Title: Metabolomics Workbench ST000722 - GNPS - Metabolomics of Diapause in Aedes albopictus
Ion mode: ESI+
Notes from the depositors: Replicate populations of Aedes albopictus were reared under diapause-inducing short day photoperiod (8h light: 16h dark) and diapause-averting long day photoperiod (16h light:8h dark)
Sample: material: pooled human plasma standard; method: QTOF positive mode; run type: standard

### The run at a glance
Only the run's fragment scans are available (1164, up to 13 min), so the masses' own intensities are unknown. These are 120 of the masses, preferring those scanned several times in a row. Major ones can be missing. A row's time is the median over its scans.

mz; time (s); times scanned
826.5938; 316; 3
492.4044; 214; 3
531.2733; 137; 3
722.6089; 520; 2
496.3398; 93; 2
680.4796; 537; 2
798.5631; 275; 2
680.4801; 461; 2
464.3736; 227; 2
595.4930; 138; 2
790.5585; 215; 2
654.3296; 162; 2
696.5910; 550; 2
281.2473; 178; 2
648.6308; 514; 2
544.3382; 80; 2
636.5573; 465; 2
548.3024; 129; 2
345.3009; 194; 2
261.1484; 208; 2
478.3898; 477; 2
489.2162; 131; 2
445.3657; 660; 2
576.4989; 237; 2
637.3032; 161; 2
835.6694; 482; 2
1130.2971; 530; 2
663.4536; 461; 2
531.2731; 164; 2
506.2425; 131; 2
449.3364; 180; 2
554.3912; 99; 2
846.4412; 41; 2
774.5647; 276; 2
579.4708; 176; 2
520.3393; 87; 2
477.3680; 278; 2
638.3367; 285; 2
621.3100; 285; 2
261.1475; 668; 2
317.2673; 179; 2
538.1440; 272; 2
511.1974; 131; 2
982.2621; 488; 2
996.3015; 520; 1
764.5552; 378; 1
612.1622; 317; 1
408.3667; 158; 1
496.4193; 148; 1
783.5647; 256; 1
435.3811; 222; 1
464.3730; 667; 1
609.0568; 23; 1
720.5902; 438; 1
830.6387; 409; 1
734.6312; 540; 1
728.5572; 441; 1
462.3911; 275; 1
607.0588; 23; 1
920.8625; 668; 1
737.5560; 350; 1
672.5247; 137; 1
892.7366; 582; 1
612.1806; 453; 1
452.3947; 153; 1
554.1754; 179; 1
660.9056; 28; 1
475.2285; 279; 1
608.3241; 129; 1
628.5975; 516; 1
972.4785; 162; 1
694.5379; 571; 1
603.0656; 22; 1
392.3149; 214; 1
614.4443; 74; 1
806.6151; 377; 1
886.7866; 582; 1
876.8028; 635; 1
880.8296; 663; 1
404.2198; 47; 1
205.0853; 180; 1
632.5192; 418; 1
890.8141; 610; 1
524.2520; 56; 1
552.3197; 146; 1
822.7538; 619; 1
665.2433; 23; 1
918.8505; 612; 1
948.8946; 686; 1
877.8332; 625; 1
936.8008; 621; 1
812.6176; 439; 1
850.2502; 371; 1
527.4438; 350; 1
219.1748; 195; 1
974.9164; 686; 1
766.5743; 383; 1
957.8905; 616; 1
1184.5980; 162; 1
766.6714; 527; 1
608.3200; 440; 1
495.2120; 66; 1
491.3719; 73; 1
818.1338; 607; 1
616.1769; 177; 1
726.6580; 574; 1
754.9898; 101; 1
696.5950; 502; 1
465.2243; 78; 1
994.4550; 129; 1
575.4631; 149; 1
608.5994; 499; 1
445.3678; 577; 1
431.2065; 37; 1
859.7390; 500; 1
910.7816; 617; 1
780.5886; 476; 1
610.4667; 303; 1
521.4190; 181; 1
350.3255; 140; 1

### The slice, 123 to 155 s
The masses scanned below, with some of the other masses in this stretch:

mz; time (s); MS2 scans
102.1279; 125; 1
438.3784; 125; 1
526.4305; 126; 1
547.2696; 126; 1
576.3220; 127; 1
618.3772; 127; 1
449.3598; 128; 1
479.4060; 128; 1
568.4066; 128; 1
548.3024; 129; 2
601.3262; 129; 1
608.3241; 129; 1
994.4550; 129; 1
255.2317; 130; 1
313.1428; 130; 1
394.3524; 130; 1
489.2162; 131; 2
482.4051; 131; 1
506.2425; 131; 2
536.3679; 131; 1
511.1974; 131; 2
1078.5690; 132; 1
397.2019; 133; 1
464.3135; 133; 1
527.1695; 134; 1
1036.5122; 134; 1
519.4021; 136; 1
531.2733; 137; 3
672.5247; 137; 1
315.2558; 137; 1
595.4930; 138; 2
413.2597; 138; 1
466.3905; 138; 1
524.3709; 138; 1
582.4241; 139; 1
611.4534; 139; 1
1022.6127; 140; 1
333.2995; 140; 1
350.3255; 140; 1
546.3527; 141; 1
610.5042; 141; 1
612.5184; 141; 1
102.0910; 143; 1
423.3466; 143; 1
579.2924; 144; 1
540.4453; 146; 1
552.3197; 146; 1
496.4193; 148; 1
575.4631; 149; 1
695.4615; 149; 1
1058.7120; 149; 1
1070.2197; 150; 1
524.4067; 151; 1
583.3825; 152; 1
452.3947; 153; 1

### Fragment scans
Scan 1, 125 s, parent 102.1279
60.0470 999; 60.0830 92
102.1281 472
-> Ion formula probably C6H16N+.

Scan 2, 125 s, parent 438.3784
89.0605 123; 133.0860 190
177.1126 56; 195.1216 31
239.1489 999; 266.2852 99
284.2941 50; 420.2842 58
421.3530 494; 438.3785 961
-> C23H52NO6+; most likely C23H48O6 as [M+NH4]+. No structure assigned. Class: Organooxygen compounds.
Ranked candidates for C23H48O6 [M+NH4]+: 2-[2-[2-[2-(2-tridecoxyethoxy)ethoxy]ethoxy]ethoxy]ethanol, CCCCCCCCCCCCCOCCOCCOCCOCCOCCO 20%; CCCCCCCCCCCC(C)OCCOCCOCCOCCOCCO (in silico) 8%; CC(C)CC(C)CCCC(C)CCOCCOCCOCCOCCOCCO 3%; other 69%
Fragment ions: 239.1489: C10H23O6+ (C13H29N lost); 421.3530: C23H49O6+ (NH3 lost); 438.3785: C23H52NO6+ precursor

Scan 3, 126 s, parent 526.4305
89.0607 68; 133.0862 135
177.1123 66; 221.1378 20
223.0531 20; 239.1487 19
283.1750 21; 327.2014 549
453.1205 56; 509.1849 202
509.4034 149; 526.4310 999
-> C27H60NO8+; most likely C27H56O8 as [M+NH4]+. No structure assigned. Class: Organooxygen compounds.
Fragment ions: 327.2014: C14H31O8+ (C13H29N lost); 509.4034: C27H57O8+ (NH3 lost); 526.4310: C27H60NO8+ precursor

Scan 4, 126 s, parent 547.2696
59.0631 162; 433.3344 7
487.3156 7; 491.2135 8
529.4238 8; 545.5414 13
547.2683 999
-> Ion formula probably C25H45N2O7P2+. This ion alone may not settle the call.

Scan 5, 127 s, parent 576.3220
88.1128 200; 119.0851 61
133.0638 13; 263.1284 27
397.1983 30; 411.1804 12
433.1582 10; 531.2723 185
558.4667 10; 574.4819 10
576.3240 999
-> Fragments with one fitting formula: 119.0851 C9H11+, 88.1128 C5H14N+. No formula scored well. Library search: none.

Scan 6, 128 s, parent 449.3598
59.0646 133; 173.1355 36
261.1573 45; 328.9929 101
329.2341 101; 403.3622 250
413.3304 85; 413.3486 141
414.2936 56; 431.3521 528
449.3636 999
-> Ion formula probably C28H49O4+. This ion alone may not settle the call.

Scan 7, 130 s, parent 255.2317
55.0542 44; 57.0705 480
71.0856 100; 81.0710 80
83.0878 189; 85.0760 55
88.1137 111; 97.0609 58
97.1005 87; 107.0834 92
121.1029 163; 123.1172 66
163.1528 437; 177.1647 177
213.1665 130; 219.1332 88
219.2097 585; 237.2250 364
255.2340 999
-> Neutral losses: 2 H2O to 219.2097. Fragments with one fitting formula: 123.1172 C9H15+, 97.1005 C7H13+, 71.0856 C5H11+, 57.0705 C4H9+, 55.0542 C4H7+. No formula scored well. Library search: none.

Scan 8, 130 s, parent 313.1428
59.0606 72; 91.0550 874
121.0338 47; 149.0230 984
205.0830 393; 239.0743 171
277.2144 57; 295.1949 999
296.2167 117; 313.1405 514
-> Fragments with one fitting formula: 91.0550 C7H7+, 59.0606 C2H7N2+. Possible markers: 91.0550 (benzyl or tropylium). No formula scored well. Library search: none.

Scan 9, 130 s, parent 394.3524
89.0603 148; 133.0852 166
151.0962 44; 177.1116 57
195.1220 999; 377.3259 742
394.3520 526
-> C21H48NO5+; most likely C21H44O5 as [M+NH4]+. No structure assigned. Class: Organooxygen compounds.
Ranked candidates for C21H44O5 [M+NH4]+: 2-[2-[2-(2-tridecoxyethoxy)ethoxy]ethoxy]ethanol, CCCCCCCCCCCCCOCCOCCOCCOCCO 26%; 2-[2-[2-[2-(11-methyldodecoxy)ethoxy]ethoxy]ethoxy]ethanol, CC(C)CCCCCCCCCCOCCOCCOCCOCCO 3%; other 71%
Fragment ions: 151.0962: C6H15O4+; 195.1220: C8H19O5+ (C13H29N lost); 377.3259: C21H45O5+ (NH3 lost); 394.3520: C21H48NO5+ precursor

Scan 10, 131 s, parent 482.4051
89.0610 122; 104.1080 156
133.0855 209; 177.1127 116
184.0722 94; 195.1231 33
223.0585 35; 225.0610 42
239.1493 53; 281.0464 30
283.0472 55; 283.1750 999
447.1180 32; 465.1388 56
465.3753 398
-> C25H56NO7+; most likely C25H52O7 as [M+NH4]+. No structure assigned. This scan alone may not settle the call.
Ranked candidates for C25H52O7 [M+NH4]+: CCCCCCCCCCCCCOCCOCCOCCOCCOCCOCCO 20%; CCCCCCCCCCCC(C)OCCOCCOCCOCCOCCOCCO (in silico) 8%; other 72%
Fragment ions: 239.1493: C10H23O6+; 283.1750: C12H27O7+ (C13H29N lost)

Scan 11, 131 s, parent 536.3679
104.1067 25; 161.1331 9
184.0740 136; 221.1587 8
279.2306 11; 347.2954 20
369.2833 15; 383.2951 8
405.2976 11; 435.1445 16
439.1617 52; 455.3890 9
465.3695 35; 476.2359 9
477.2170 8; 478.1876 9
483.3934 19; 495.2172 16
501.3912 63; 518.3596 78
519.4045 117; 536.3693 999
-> lysophosphatidylcholine; LPC 19:1; C27H54NO7P; [M+H]+. The chain is known only by its carbons and double bonds.
Fragment ions: 104.1067: C5H14NO+; 161.1331: C12H17+; 184.0740: C5H15NO4P+; 279.2306: C18H31O2+; 383.2951: C26H39O2+; 465.3695: C25H54O5P+ (C2HNO2 lost); 518.3596: C27H53NO6P+ (H2O lost); 536.3693: C27H55NO7P+ precursor

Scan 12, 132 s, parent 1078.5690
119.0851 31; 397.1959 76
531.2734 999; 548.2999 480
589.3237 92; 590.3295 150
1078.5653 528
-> Ion formula probably C66H80NO12+. This ion alone may not settle the call. Some main peaks are unassigned, so the spectrum may be mixed.

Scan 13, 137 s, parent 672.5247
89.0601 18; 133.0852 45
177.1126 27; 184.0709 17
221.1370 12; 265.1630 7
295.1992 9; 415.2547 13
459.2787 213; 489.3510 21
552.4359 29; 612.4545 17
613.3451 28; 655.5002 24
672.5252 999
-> C34H74NO11+; most likely C34H70O11 as [M+NH4]+. No structure assigned. Class: Organooxygen compounds.
Ranked candidates for C34H70O11 [M+NH4]+: CCCCCCCCCCCCCCOCCOCCOCCOCCOCCOCCOCCOCCOCCOCCO 35%; CCCCCCCCCCCCC(C)OCCOCCOCCOCCOCCOCCOCCOCCOCCOCCO (in silico) 5%; other 60%
Fragment ions: 89.0601: C4H9O2+; 133.0852: C6H13O3+; 177.1126: C8H17O4+; 415.2547: C18H39O10+; 459.2787: C20H43O11+; 552.4359: C33H60O6+•; 655.5002: C34H71O11+ (NH3 lost); 672.5252: C34H74NO11+ precursor

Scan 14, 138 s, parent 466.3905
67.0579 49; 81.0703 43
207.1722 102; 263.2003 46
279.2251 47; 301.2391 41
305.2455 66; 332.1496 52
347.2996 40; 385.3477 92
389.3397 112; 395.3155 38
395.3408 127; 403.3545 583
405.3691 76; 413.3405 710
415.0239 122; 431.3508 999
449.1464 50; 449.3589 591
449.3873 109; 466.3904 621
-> Ion formula probably C28H52NO4+. The call may need more than this one scan.
Fragment ions: 81.0703: C6H9+; 263.2003: C17H27O2+; 385.3477: C27H45O+; 389.3397: C26H45O2+ (C2H7NO2 lost); 413.3405: C28H45O2+ (2 H2O + NH3 lost); 431.3508: C28H47O3+ (H2O + NH3 lost); 449.3873: C28H51NO3+•; 466.3904: C28H52NO4+ precursor

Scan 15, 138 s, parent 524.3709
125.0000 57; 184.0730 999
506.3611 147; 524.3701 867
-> Ion formula C26H55NO7P+; adduct and structure open. Class: Glycerophospholipids.
Fragment ions: 125.0000: C2H6O4P+; 184.0730: C5H15NO4P+; 506.3611: C26H53NO6P+ (H2O lost); 524.3701: C26H55NO7P+ precursor

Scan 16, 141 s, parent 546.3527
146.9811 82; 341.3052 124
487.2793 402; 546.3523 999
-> Probably LPC 18:0, C26H54NO7P, as [M+Na]+.
Fragment ions: 146.9811: C2H5NaO4P+; 341.3052: C21H41O3+; 487.2793: C23H45NaO7P+ (C3H9N lost); 546.3523: C26H54NNaO7P+ precursor

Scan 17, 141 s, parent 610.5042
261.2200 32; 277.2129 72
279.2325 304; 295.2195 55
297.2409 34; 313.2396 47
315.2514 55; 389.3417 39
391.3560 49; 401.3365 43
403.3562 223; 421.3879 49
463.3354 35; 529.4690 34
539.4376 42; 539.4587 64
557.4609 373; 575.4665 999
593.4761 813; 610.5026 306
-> C36H68NO6+; most likely C36H64O6 as [M+NH4]+. No structure assigned.
Fragment ions: 279.2325: C18H31O2+; 315.2514: C18H35O4+; 391.3560: C26H47O2+; 403.3562: C27H47O2+; 575.4665: C36H63O5+ (H2O + NH3 lost); 593.4761: C36H65O6+ (NH3 lost); 610.5026: C36H68NO6+ precursor

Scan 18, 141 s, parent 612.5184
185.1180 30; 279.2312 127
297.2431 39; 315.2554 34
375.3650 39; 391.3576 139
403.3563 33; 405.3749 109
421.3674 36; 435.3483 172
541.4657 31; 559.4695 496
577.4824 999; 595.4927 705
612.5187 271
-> C36H70NO6+; most likely C36H66O6 as [M+NH4]+. No structure assigned.
Fragment ions: 279.2312: C18H31O2+; 391.3576: C26H47O2+; 559.4695: C36H63O4+ (2 H2O + NH3 lost); 577.4824: C36H65O5+ (H2O + NH3 lost); 595.4927: C36H67O6+ (NH3 lost); 612.5187: C36H70NO6+ precursor

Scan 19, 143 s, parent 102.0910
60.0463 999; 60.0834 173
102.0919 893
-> Ion formula probably C5H12NO+.

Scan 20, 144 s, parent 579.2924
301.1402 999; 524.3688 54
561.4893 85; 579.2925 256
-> Ion formula C32H44NaO8+; adduct and structure open.
Fragment ions: 301.1402: C16H22NaO4+; 579.2925: C32H44NaO8+ precursor

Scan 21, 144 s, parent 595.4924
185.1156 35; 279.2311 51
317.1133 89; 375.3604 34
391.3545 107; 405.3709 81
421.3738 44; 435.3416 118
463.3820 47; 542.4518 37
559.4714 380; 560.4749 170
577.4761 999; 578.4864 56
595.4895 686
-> Elutes with scan 18, and together they fit one molecule, C36H66O6, as [M+NH4]+ there and [M+H]+ here. The ion is then C36H67O6+.

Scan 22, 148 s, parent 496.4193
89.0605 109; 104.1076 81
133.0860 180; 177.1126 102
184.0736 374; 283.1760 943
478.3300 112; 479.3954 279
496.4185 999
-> Fragments with one fitting formula: 133.0860 C6H13O3+, 104.1076 C5H14NO+, 89.0605 C4H9O2+. Possible markers: 133.0860 (polyethylene glycol unit). No formula scored well. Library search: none.

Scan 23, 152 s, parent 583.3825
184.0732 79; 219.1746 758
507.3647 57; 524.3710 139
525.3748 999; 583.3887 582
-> Ranked ion formulas (unconfirmed): C31H52N4NaO5+ 0.15. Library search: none.

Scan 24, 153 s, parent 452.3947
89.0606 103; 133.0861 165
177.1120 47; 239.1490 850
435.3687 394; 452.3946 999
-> C24H54NO6+; most likely C24H50O6 as [M+NH4]+. No structure assigned. Class: Organooxygen compounds.
Ranked candidates for C24H50O6 [M+NH4]+: CCCCCCCCCCCCCCOCCOCCOCCOCCOCCO 43%; CCCCCCCCCCCCC(C)OCCOCCOCCOCCOCCO (in silico) 5%; other 52%
Fragment ions: 239.1490: C10H23O6+; 435.3687: C24H51O6+ (NH3 lost); 452.3946: C24H54NO6+ precursor

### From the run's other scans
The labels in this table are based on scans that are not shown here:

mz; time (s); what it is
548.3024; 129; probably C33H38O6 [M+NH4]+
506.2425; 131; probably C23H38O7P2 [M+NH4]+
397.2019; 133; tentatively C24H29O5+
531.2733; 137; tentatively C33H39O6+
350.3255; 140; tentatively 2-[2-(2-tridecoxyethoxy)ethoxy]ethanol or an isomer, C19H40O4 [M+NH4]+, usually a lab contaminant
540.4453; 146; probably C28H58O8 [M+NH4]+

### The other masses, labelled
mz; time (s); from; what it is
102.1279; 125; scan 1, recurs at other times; tentatively C6H16N+ (perhaps background, or a peak's tail)
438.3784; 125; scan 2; probably C23H48O6 [M+NH4]+, in a PEG-type series, so probably a contaminant
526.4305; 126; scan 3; probably C27H56O8 [M+NH4]+, in a PEG-type series, so probably a contaminant
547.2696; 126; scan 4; tentatively C25H45N2O7P2+
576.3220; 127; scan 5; unknown
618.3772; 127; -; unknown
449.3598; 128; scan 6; tentatively C28H49O4+
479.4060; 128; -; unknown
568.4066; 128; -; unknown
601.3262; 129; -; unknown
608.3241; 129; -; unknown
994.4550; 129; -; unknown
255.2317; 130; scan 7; unknown
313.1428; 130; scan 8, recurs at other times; unknown (perhaps background, or a peak's tail)
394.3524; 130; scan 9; probably C21H44O5 [M+NH4]+, in a PEG-type series, so probably a contaminant
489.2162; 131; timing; probably [M+H]+ of the molecule that gives 506.2425 (C23H38O7P2)
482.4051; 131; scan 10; probably C25H52O7 [M+NH4]+, in a PEG-type series, so probably a contaminant
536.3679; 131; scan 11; LPC 19:1, C27H54NO7P [M+H]+
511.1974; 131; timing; probably [M+Na]+ of the molecule that gives 506.2425 (C23H38O7P2)
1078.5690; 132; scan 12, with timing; probably [2M+NH4]+ of the molecule that gives 548.3024 (C33H38O6)
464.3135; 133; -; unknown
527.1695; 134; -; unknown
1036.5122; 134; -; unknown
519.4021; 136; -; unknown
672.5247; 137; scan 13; probably C34H70O11 [M+NH4]+
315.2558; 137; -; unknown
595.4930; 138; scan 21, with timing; probably [M+H]+ of the molecule that gives 612.5184 (C36H66O6)
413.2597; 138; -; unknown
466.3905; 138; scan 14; tentatively C28H52NO4+
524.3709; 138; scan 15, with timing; probably [M+H]+ of the molecule that gives 546.3527 (likely LPC 18:0)
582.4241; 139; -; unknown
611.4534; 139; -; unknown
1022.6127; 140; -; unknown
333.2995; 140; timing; probably [M+H]+ of the molecule that gives 350.3255 (tentatively 2-[2-(2-tridecoxyethoxy)ethoxy]ethanol or an isomer), usually a lab contaminant
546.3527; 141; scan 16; likely LPC 18:0, C26H54NO7P [M+Na]+
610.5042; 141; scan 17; probably C36H64O6 [M+NH4]+
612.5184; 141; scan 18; probably C36H66O6 [M+NH4]+
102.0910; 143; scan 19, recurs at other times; tentatively C5H12NO+ (perhaps background, or a peak's tail)
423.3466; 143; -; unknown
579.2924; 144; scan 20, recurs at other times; C32H44NaO8+ (perhaps background, or a peak's tail)
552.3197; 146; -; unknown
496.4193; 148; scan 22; unknown
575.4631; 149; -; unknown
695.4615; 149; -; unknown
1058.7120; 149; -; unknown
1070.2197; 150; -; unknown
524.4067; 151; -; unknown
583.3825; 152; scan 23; unknown
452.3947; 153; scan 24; probably C24H50O6 [M+NH4]+

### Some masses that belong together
- At 129 s, 2 masses probably come from one molecule, C33H38O6: 548.3024 [M+NH4]+ and 1078.5690 [2M+NH4]+.
- At 131 s, 3 masses probably come from one molecule, C23H38O7P2: 506.2425 [M+NH4]+, 489.2162 [M+H]+ and 511.1974 [M+Na]+.
- At 140 s, 2 masses probably come from one molecule, tentatively 2-[2-(2-tridecoxyethoxy)ethoxy]ethanol or an isomer (C19H40O4), usually a lab contaminant: 350.3255 [M+NH4]+ and 333.2995 [M+H]+.
- At 141 s, 2 masses probably come from one molecule, likely LPC 18:0 (C26H54NO7P): 546.3527 [M+Na]+ and 524.3709 [M+H]+.
- At 141 s, 2 masses probably come from one molecule, C36H66O6: 612.5184 [M+NH4]+ and 595.4930 [M+H]+.